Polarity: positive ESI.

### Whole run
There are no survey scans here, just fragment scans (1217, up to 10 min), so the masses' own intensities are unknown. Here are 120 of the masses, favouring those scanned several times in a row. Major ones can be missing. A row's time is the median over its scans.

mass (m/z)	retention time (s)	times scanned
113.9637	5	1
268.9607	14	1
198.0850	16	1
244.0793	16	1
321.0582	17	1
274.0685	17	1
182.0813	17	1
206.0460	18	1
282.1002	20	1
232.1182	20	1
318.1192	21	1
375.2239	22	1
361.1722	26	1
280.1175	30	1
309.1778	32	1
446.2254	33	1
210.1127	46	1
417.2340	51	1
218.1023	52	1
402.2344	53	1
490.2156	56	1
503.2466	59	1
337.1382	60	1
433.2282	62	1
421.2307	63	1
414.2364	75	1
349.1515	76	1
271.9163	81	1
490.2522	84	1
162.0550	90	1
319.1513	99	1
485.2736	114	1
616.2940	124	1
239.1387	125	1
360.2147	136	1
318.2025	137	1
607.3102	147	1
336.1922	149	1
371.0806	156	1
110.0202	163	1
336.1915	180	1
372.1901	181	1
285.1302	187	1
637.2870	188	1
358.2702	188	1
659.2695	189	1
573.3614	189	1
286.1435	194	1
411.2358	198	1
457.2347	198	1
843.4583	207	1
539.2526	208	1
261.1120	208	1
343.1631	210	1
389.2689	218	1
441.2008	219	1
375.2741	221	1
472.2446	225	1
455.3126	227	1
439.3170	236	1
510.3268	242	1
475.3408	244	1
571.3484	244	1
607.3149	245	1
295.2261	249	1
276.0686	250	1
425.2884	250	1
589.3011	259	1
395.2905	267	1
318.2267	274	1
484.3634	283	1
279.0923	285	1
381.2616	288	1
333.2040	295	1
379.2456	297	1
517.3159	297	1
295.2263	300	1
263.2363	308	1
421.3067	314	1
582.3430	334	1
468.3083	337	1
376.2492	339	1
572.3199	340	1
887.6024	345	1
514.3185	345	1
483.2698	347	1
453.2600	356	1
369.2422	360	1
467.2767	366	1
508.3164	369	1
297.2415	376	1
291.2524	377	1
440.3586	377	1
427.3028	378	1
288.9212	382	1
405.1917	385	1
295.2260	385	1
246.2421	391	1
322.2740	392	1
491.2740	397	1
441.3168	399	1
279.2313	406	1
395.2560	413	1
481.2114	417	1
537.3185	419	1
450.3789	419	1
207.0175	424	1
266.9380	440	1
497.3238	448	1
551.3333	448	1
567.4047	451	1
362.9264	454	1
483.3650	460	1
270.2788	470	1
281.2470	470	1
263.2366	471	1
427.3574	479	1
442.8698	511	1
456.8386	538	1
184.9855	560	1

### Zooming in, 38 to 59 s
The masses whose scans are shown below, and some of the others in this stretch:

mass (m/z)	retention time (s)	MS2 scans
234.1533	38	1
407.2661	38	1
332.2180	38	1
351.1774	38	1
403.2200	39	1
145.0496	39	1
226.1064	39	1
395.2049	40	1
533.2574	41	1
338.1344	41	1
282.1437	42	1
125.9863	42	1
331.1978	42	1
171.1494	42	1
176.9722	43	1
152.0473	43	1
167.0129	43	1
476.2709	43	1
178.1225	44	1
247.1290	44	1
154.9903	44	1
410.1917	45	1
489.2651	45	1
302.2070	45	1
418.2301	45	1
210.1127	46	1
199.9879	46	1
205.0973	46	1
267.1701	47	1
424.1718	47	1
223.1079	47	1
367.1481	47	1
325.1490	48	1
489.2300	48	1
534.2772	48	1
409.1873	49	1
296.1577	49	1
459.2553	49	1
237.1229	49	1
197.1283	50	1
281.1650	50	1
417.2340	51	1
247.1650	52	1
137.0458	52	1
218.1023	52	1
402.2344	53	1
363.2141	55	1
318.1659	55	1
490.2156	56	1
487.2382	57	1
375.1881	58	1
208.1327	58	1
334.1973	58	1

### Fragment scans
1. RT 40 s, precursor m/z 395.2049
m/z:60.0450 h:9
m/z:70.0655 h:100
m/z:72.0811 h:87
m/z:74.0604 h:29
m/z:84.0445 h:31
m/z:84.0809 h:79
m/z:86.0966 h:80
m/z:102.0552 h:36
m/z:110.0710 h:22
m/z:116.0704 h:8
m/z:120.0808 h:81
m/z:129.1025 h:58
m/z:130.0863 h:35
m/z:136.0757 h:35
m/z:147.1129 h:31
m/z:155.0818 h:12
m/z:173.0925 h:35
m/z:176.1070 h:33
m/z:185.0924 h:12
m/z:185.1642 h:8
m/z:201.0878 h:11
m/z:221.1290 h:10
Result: Low-mass fragments fit 147.1129 C6H15N2O2+, 120.0808 C8H10N+, 116.0704 C5H10NO2+, 110.0710 C5H8N3+, 102.0552 C4H8NO2+, 86.0966 C5H12N+, 84.0809 C5H10N+, 84.0445 C4H6NO+, 74.0604 C3H8NO+, 72.0811 C4H10N+, 70.0655 C4H8N+, 60.0450 C2H6NO+. Often a marker: 120.0808 (phenylalanine immonium), 110.0710 (histidine immonium), 86.0966 (leucine or isoleucine immonium); isomers are possible.

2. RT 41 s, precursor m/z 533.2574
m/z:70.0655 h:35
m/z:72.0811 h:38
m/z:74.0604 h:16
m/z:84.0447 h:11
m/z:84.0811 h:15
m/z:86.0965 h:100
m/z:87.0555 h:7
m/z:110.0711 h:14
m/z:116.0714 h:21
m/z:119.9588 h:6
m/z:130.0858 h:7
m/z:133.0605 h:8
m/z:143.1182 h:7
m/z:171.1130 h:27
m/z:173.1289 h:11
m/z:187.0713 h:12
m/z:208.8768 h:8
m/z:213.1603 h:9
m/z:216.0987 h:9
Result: Low-mass fragments fit 143.1182 C7H15N2O+, 116.0714 C5H10NO2+, 110.0711 C5H8N3+, 87.0555 C3H7N2O+, 86.0965 C5H12N+, 84.0811 C5H10N+, 84.0447 C4H6NO+, 74.0604 C3H8NO+, 72.0811 C4H10N+, 70.0655 C4H8N+. Often a marker: 86.0965 (leucine or isoleucine immonium), 84.0811 (lysine or pipecolate immonium), 70.0655 (proline immonium); isomers are possible.

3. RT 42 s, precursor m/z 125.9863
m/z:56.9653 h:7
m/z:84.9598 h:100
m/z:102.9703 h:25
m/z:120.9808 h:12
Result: Reads as calcium adduct ion (CaC3H4NO2+).

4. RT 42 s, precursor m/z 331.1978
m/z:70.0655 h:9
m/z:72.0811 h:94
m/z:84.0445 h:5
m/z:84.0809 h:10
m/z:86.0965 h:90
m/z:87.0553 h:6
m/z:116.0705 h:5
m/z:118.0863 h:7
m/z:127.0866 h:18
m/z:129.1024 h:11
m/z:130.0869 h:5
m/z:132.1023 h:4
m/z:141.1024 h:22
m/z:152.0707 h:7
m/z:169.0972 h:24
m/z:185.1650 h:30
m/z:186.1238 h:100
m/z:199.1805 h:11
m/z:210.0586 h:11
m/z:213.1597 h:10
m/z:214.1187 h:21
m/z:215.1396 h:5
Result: [M+H]+ of C14H26N4O5; a weak lead is Asn-Val-Val, CC(C)C(NC(=O)C(NC(=O)C(N)CC(N)=O)C(C)C)C(=O)O or something close to it. Class: Polypeptides.
Peaks: 70.0655 C4H8N+; 72.0811 C4H10N+; 84.0445 C4H6NO+; 84.0809 C5H10N+; 86.0965 C5H12N+; 87.0553 C3H7N2O+; 116.0705 C5H10NO2+; 118.0863 C5H12NO2+; 127.0866 C6H11N2O+; 129.1024 C6H13N2O+; 130.0869 C6H12NO2+; 132.1023 C6H14NO2+; 141.1024 C7H13N2O+; 152.0707 C8H10NO2+; 169.0972 C8H13N2O2+; 185.1650 C10H21N2O+; 186.1238 C8H16N3O2+; 199.1805 C11H23N2O+; 213.1597 C11H21N2O2+; 214.1187 C9H16N3O3+; 215.1396 C10H19N2O3+
Ranked candidates for C14H26N4O5 [M+H]+: 0.37 Asn-Val-Val, CC(C)C(NC(=O)C(NC(=O)C(N)CC(N)=O)C(C)C)C(=O)O; 0.63 not listed

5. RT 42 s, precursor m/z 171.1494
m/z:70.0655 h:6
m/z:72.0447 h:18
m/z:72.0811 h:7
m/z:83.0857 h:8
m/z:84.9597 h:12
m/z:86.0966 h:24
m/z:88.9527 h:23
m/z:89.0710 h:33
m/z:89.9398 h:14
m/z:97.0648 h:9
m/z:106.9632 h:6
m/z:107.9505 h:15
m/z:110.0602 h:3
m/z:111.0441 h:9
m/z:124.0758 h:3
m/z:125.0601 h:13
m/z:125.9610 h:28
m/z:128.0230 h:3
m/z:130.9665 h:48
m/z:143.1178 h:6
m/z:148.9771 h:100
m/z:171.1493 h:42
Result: Tentative composition C9H19N2O+. Some main peaks are unassigned, so the spectrum may be mixed.

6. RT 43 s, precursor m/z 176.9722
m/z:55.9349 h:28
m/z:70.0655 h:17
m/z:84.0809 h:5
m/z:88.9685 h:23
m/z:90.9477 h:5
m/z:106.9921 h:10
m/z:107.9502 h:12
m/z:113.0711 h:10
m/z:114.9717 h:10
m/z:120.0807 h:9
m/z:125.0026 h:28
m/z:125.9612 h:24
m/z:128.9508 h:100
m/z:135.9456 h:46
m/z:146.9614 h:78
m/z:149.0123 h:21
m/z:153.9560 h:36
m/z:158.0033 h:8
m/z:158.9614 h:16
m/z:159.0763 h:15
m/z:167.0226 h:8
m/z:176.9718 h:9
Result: Likely inorganic or metal-containing ion.

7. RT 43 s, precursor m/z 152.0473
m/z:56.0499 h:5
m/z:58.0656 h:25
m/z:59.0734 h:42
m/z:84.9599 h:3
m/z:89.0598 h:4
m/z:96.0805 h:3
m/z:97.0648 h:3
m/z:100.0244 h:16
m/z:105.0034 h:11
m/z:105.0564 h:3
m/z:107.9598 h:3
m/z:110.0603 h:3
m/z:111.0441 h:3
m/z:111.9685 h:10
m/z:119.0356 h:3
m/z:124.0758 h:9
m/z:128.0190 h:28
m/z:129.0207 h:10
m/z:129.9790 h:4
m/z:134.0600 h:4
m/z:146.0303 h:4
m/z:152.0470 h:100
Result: Low-mass fragments fit 89.0598 C4H9O2+, 58.0656 C3H8N+, 56.0499 C3H6N+.

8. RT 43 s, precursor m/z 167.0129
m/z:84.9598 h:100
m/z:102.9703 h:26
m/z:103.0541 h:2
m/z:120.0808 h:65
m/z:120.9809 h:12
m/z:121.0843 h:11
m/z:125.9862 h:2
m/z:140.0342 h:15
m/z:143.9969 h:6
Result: Reads as calcium adduct ion (CaC5H7N2O2+).

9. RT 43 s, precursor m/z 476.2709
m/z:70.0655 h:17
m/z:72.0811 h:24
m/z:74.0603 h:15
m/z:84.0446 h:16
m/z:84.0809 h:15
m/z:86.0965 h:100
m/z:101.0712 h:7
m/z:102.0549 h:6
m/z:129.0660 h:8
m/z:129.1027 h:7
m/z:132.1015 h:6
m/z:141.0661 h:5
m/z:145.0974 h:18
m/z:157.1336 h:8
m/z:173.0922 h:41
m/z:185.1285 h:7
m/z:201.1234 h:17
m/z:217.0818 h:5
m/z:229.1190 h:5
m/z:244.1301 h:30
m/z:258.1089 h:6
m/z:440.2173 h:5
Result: Likely formula C20H37N5O8 ([M+H]+, ion C20H38N5O8+). A better scan would help confirm this.
Peaks: 70.0655 C4H8N+; 72.0811 C4H10N+; 74.0603 C3H8NO+; 84.0446 C4H6NO+; 84.0809 C5H10N+; 86.0965 C5H12N+; 101.0712 C4H9N2O+; 102.0549 C4H8NO2+; 129.0660 C5H9N2O2+; 129.1027 C6H13N2O+; 132.1015 C6H14NO2+; 141.0661 C6H9N2O2+; 145.0974 C6H13N2O2+; 157.1336 C8H17N2O+; 173.0922 C7H13N2O3+; 185.1285 C9H17N2O2+; 201.1234 C9H17N2O3+; 217.0818 C8H13N2O5+; 229.1190 C10H17N2O4+; 244.1301 C10H18N3O4+; 258.1089 C10H16N3O5+

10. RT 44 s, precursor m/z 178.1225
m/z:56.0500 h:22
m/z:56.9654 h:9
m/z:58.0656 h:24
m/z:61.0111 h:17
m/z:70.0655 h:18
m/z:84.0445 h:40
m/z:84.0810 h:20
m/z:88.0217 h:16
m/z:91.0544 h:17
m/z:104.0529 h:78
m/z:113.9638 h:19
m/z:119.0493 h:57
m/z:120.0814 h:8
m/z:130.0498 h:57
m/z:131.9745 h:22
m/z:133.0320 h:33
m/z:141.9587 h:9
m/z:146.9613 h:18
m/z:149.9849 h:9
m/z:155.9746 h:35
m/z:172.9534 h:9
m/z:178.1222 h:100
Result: Tentative composition C11H16NO+.

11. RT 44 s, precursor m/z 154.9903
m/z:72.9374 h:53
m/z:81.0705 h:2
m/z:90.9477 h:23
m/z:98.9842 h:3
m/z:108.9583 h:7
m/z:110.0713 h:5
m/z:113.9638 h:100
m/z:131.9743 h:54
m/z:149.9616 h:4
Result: Likely inorganic or metal-containing ion.

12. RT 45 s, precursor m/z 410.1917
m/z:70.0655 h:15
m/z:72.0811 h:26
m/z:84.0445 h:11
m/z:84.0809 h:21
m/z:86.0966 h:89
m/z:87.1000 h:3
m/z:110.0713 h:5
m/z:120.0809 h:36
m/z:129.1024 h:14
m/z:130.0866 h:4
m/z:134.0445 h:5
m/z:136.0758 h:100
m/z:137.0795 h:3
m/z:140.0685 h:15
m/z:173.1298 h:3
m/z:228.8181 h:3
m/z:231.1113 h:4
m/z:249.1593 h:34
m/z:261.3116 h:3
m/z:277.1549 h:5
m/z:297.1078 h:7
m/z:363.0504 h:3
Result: Likely formula C19H27N3O7 ([M+H]+, ion C19H28N3O7+).
Peaks: 70.0655 C4H8N+; 72.0811 C4H10N+; 84.0445 C4H6NO+; 84.0809 C5H10N+; 86.0966 C5H12N+; 110.0713 C5H8N3+; 120.0809 C8H10N+; 129.1024 C6H13N2O+; 134.0445 C4H8NO4+; 136.0758 C8H10NO+; 249.1593 C14H21N2O2+; 277.1549 C15H21N2O3+; 297.1078 C13H17N2O6+
Ranked candidates for C19H27N3O7 [M+H]+: 0.13 Leu-Tyr-Asp, CC(C)CC(N)C(=O)NC(Cc1ccc(O)cc1)C(=O)NC(CC(=O)O)C(=O)O; 0.04 Tyr-Leu-Asp, CC(C)CC(NC(=O)C(N)Cc1ccc(O)cc1)C(=O)NC(CC(=O)O)C(=O)O; 0.83 not listed

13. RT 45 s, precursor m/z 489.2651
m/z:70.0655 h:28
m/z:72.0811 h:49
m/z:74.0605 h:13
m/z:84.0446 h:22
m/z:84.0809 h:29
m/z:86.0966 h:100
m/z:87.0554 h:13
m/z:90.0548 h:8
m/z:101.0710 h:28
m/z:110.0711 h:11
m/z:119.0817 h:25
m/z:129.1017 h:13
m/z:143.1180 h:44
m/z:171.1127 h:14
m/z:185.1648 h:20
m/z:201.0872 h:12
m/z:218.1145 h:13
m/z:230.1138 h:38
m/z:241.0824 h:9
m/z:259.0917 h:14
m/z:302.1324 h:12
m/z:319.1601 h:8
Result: Likely formula C20H36N6O8 ([M+H]+, ion C20H37N6O8+).
Peaks: 70.0655 C4H8N+; 72.0811 C4H10N+; 74.0605 C3H8NO+; 84.0446 C4H6NO+; 84.0809 C5H10N+; 86.0966 C5H12N+; 87.0554 C3H7N2O+; 90.0548 C3H8NO2+; 101.0710 C4H9N2O+; 110.0711 C5H8N3+; 119.0817 C4H11N2O2+; 129.1017 C6H13N2O+; 143.1180 C7H15N2O+; 171.1127 C8H15N2O2+; 185.1648 C10H21N2O+; 201.0872 C8H13N2O4+; 218.1145 C8H16N3O4+; 230.1138 C9H16N3O4+; 259.0917 C10H15N2O6+; 302.1324 C7H20N5O8+; 319.1601 C12H23N4O6+

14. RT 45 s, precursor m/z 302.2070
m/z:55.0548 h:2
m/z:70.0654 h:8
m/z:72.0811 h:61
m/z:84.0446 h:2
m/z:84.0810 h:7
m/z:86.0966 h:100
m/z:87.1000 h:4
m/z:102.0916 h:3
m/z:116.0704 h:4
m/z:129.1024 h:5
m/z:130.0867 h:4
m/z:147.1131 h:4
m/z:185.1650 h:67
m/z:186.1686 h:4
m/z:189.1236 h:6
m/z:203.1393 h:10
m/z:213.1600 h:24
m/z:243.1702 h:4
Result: [M+H]+ of C14H27N3O4; a weak lead is Ile-Val-Ala, CCC(C)C(N)C(=O)NC(C(=O)NC(C)C(=O)O)C(C)C or something close to it. Class: Polypeptides.
Peaks: 70.0654 C4H8N+; 72.0811 C4H10N+; 84.0810 C5H10N+; 86.0966 C5H12N+; 129.1024 C6H13N2O+; 130.0867 C6H12NO2+; 185.1650 C10H21N2O+; 189.1236 C8H17N2O3+; 203.1393 C9H19N2O3+ (loss of C5H9NO); 213.1600 C11H21N2O2+ (loss of C3H7NO2); 243.1702 C12H23N2O3+ (loss of C2H5NO)
Ranked candidates for C14H27N3O4 [M+H]+: 0.24 Ile-Val-Ala, CCC(C)C(N)C(=O)NC(C(=O)NC(C)C(=O)O)C(C)C; 0.04 Val-Ile-Ala, CCC(C)C(NC(=O)C(N)C(C)C)C(=O)NC(C)C(=O)O; 0.03 Leu-Val-Ala, CC(C)CC(N)C(=O)NC(C(=O)NC(C)C(=O)O)C(C)C; 0.69 not listed

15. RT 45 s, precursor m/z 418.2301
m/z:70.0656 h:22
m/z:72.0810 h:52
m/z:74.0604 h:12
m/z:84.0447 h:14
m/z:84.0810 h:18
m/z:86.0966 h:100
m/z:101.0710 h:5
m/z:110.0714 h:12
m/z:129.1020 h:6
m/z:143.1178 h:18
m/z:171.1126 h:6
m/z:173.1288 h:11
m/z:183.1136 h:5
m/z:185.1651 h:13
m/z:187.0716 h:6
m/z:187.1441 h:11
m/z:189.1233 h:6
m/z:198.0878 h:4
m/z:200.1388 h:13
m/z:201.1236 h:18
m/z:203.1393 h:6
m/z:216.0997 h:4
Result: Low-mass fragments fit 101.0710 C4H9N2O+, 86.0966 C5H12N+, 84.0810 C5H10N+, 84.0447 C4H6NO+, 74.0604 C3H8NO+, 72.0810 C4H10N+, 70.0656 C4H8N+. Often a marker: 86.0966 (leucine or isoleucine immonium), 84.0810 (lysine or pipecolate immonium), 70.0656 (proline immonium); isomers are possible. Tentative formulas, best first: C17H32N5O7+, score 0.10.

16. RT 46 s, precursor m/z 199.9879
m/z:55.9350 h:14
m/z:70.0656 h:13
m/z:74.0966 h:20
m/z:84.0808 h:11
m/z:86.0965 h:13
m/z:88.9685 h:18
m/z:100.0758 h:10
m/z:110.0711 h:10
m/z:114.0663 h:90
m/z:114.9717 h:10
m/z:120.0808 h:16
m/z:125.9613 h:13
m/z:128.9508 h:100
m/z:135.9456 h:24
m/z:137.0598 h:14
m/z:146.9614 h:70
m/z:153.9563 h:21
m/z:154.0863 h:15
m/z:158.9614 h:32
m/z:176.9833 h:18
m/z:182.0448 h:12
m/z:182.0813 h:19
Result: Likely inorganic or metal-containing ion.

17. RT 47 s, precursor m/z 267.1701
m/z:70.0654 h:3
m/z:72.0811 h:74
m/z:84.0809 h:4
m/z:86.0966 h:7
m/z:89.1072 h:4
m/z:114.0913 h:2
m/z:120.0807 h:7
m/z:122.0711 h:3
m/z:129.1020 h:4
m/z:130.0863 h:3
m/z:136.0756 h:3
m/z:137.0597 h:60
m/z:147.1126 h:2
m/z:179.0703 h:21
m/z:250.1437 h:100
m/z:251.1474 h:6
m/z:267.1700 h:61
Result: Likely COc1cc(CCC(=O)NCCCCN)ccc1O (C14H22N2O3, [M+H]+). Class: Phenols.
Peaks: 72.0811 C4H10N+ from *CCCCN; 84.0809 C5H10N+; 86.0966 C5H12N+; 120.0807 C8H10N+; 137.0597 C8H9O2+ from *Cc1ccc(O)c(OC)c1; 179.0703 C10H11O3+ from *C(=O)CCc1ccc(O)c(OC)c1; 250.1437 C14H20NO3+ (loss of NH3); 267.1700 precursor
Ranked candidates for C14H22N2O3 [M+H]+: 0.76 COc1cc(CCC(=O)NCCCCN)ccc1O; 0.24 not listed

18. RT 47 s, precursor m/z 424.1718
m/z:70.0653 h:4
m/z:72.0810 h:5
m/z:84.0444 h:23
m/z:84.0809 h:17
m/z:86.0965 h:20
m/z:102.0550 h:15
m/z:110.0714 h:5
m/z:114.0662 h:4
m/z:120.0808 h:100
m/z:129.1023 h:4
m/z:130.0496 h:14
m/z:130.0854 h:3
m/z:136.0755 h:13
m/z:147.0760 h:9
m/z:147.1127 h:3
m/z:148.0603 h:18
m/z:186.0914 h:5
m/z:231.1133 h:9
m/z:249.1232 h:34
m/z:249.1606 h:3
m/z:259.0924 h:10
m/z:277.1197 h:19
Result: [M+H]+ of C19H25N3O8; a weak lead is Phe-Glu-Glu, NC(Cc1ccccc1)C(=O)NC(CCC(=O)O)C(=O)NC(CCC(=O)O)C(=O)O or something close to it.
Peaks: 70.0653 C4H8N+; 72.0810 C4H10N+; 84.0444 C4H6NO+; 84.0809 C5H10N+; 86.0965 C5H12N+; 102.0550 C4H8NO2+; 110.0714 C5H8N3+; 120.0808 C8H10N+; 129.1023 C6H13N2O+; 130.0496 C5H8NO3+; 136.0755 C8H10NO+; 147.0760 C5H11N2O3+; 148.0603 C5H10NO4+; 186.0914 C12H12NO+; 231.1133 C13H15N2O2+; 249.1232 C13H17N2O3+; 259.0924 C10H15N2O6+; 277.1197 C14H17N2O4+
Ranked candidates for C19H25N3O8 [M+H]+: 0.39 Phe-Glu-Glu, NC(Cc1ccccc1)C(=O)NC(CCC(=O)O)C(=O)NC(CCC(=O)O)C(=O)O; 0.09 Glu-Phe-Glu, NC(CCC(=O)O)C(=O)NC(Cc1ccccc1)C(=O)NC(CCC(=O)O)C(=O)O; 0.52 not listed

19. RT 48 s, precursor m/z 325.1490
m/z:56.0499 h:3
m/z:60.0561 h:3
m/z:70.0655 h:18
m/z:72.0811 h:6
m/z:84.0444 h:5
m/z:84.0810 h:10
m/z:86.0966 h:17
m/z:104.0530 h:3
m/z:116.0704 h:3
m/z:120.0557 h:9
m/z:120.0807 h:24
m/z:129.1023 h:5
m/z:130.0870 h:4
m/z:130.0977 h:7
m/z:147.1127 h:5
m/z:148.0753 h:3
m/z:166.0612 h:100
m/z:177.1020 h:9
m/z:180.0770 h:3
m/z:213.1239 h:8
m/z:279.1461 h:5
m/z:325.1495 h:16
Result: Tentative composition C14H21N4O5+. Class: Carboxylic acids and derivatives.
Peaks: 70.0655 C4H8N+; 72.0811 C4H10N+; 84.0444 C4H6NO+; 84.0810 C5H10N+; 86.0966 C5H12N+; 120.0557 C6H6N3+; 120.0807 C8H10N+; 129.1023 C6H13N2O+; 130.0870 C6H12NO2+; 130.0977 C5H12N3O+; 147.1127 C6H15N2O2+; 166.0612 C7H8N3O2+; 177.1020 C10H13N2O+; 213.1239 C10H17N2O3+; 279.1461 C13H19N4O3+ (loss of CH2O2); 325.1495 precursor

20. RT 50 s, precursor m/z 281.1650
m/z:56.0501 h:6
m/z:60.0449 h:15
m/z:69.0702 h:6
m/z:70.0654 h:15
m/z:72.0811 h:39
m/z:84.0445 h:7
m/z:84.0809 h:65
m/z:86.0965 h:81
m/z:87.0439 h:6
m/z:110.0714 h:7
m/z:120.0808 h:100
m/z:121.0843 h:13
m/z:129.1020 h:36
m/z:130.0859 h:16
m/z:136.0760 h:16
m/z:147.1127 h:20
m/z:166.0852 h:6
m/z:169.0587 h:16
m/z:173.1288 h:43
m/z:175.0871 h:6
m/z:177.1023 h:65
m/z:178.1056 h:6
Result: Low-mass fragments fit 147.1127 C6H15N2O2+, 136.0760 C8H10NO+, 120.0808 C8H10N+, 86.0965 C5H12N+, 84.0809 C5H10N+, 84.0445 C4H6NO+, 72.0811 C4H10N+, 70.0654 C4H8N+, 69.0702 C5H9+, 60.0449 C2H6NO+, 56.0501 C3H6N+. Often a marker: 136.0760 (tyrosine immonium), 120.0808 (phenylalanine immonium), 86.0965 (leucine or isoleucine immonium); isomers are possible. Tentative formulas, best first: C18H21N2O+, score 0.48.

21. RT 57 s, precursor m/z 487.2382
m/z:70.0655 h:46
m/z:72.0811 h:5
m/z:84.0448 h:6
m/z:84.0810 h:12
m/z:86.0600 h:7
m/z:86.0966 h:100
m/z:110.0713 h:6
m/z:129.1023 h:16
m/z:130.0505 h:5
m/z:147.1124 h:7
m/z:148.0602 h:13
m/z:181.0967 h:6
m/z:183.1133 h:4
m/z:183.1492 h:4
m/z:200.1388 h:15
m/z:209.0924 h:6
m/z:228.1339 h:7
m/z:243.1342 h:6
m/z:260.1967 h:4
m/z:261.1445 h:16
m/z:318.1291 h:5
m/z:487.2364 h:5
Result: Likely formula C21H34N4O9 ([M+H]+, ion C21H35N4O9+).
Peaks: 70.0655 C4H8N+; 72.0811 C4H10N+; 84.0448 C4H6NO+; 84.0810 C5H10N+; 86.0600 C4H8NO+; 86.0966 C5H12N+; 110.0713 C5H8N3+; 129.1023 C6H13N2O+; 130.0505 C5H8NO3+; 147.1124 C6H15N2O2+; 148.0602 C5H10NO4+; 181.0967 C9H13N2O2+; 183.1133 C9H15N2O2+; 183.1492 C10H19N2O+; 200.1388 C9H18N3O2+; 209.0924 C10H13N2O3+; 228.1339 C10H18N3O3+; 243.1342 C11H19N2O4+; 260.1967 C12H26N3O3+; 261.1445 C11H21N2O5+; 318.1291 C12H20N3O7+; 487.2364 precursor
Ranked candidates for C21H34N4O9 [M+H]+: 0.07 CC(C)CC(NC(=O)C1CCCN1C(=O)C(N)CCC(=O)O)C(=O)NC(CCC(=O)O)C(=O)O (in silico); 0.03 CCC(C)C(NC(=O)C1CCCN1C(=O)C(N)CCC(=O)O)C(=O)NC(CCC(=O)O)C(=O)O (in silico); 0.90 not listed

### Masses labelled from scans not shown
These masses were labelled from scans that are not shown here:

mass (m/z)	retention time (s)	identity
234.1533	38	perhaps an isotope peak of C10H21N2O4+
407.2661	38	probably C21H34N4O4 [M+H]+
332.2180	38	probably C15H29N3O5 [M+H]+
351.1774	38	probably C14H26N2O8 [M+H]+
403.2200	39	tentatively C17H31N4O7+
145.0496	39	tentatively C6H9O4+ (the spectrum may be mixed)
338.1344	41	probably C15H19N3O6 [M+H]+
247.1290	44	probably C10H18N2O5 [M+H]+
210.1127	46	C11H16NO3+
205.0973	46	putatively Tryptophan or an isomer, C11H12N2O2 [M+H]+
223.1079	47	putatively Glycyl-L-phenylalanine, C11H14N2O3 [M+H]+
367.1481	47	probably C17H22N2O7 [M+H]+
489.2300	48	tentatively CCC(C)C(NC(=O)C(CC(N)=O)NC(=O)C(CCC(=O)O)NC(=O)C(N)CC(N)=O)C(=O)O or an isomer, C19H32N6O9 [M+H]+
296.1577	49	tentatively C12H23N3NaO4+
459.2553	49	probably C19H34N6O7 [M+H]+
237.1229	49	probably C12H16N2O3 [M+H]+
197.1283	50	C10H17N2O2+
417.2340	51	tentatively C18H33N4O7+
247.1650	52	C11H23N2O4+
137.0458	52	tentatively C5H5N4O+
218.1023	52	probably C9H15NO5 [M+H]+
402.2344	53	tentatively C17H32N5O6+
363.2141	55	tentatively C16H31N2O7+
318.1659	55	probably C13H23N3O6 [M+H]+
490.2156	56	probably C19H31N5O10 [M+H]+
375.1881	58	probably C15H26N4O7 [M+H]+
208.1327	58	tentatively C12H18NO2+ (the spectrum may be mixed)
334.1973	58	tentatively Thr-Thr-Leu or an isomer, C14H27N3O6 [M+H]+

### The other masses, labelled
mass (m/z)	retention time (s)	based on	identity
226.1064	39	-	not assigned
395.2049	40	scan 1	not assigned
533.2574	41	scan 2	not assigned
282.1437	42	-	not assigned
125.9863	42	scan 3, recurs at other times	probably a calcium adduct ion (perhaps background, or a peak's tail)
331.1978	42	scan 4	tentatively Asn-Val-Val or an isomer, C14H26N4O5 [M+H]+
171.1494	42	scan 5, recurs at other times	tentatively C9H19N2O+ (the spectrum may be mixed) (perhaps background, or a peak's tail)
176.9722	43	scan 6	probably an inorganic or metal-containing ion
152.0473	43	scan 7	not assigned
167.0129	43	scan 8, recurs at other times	probably a calcium adduct ion (perhaps background, or a peak's tail)
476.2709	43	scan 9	probably C20H37N5O8 [M+H]+
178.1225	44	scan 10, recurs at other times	tentatively C11H16NO+ (perhaps background, or a peak's tail)
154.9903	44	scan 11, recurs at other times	probably an inorganic or metal-containing ion (perhaps background, or a peak's tail)
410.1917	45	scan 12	probably C19H27N3O7 [M+H]+
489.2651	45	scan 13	probably C20H36N6O8 [M+H]+
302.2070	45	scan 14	tentatively Ile-Val-Ala or an isomer, C14H27N3O4 [M+H]+
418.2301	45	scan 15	not assigned
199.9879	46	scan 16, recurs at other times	probably an inorganic or metal-containing ion (perhaps background, or a peak's tail)
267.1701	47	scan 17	likely COc1cc(CCC(=O)NCCCCN)ccc1O, C14H22N2O3 [M+H]+
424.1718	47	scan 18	tentatively Phe-Glu-Glu or an isomer, C19H25N3O8 [M+H]+
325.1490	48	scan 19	tentatively C14H21N4O5+
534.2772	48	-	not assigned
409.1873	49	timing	probably [2M+H]+ of the molecule that gives 205.0973 (putatively Tryptophan or an isomer)
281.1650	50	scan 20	not assigned
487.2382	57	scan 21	probably C21H34N4O9 [M+H]+

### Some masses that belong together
- At 46 s, 2 masses probably come from one molecule, putatively Tryptophan or an isomer (C11H12N2O2): 205.0973 [M+H]+ and 409.1873 [2M+H]+.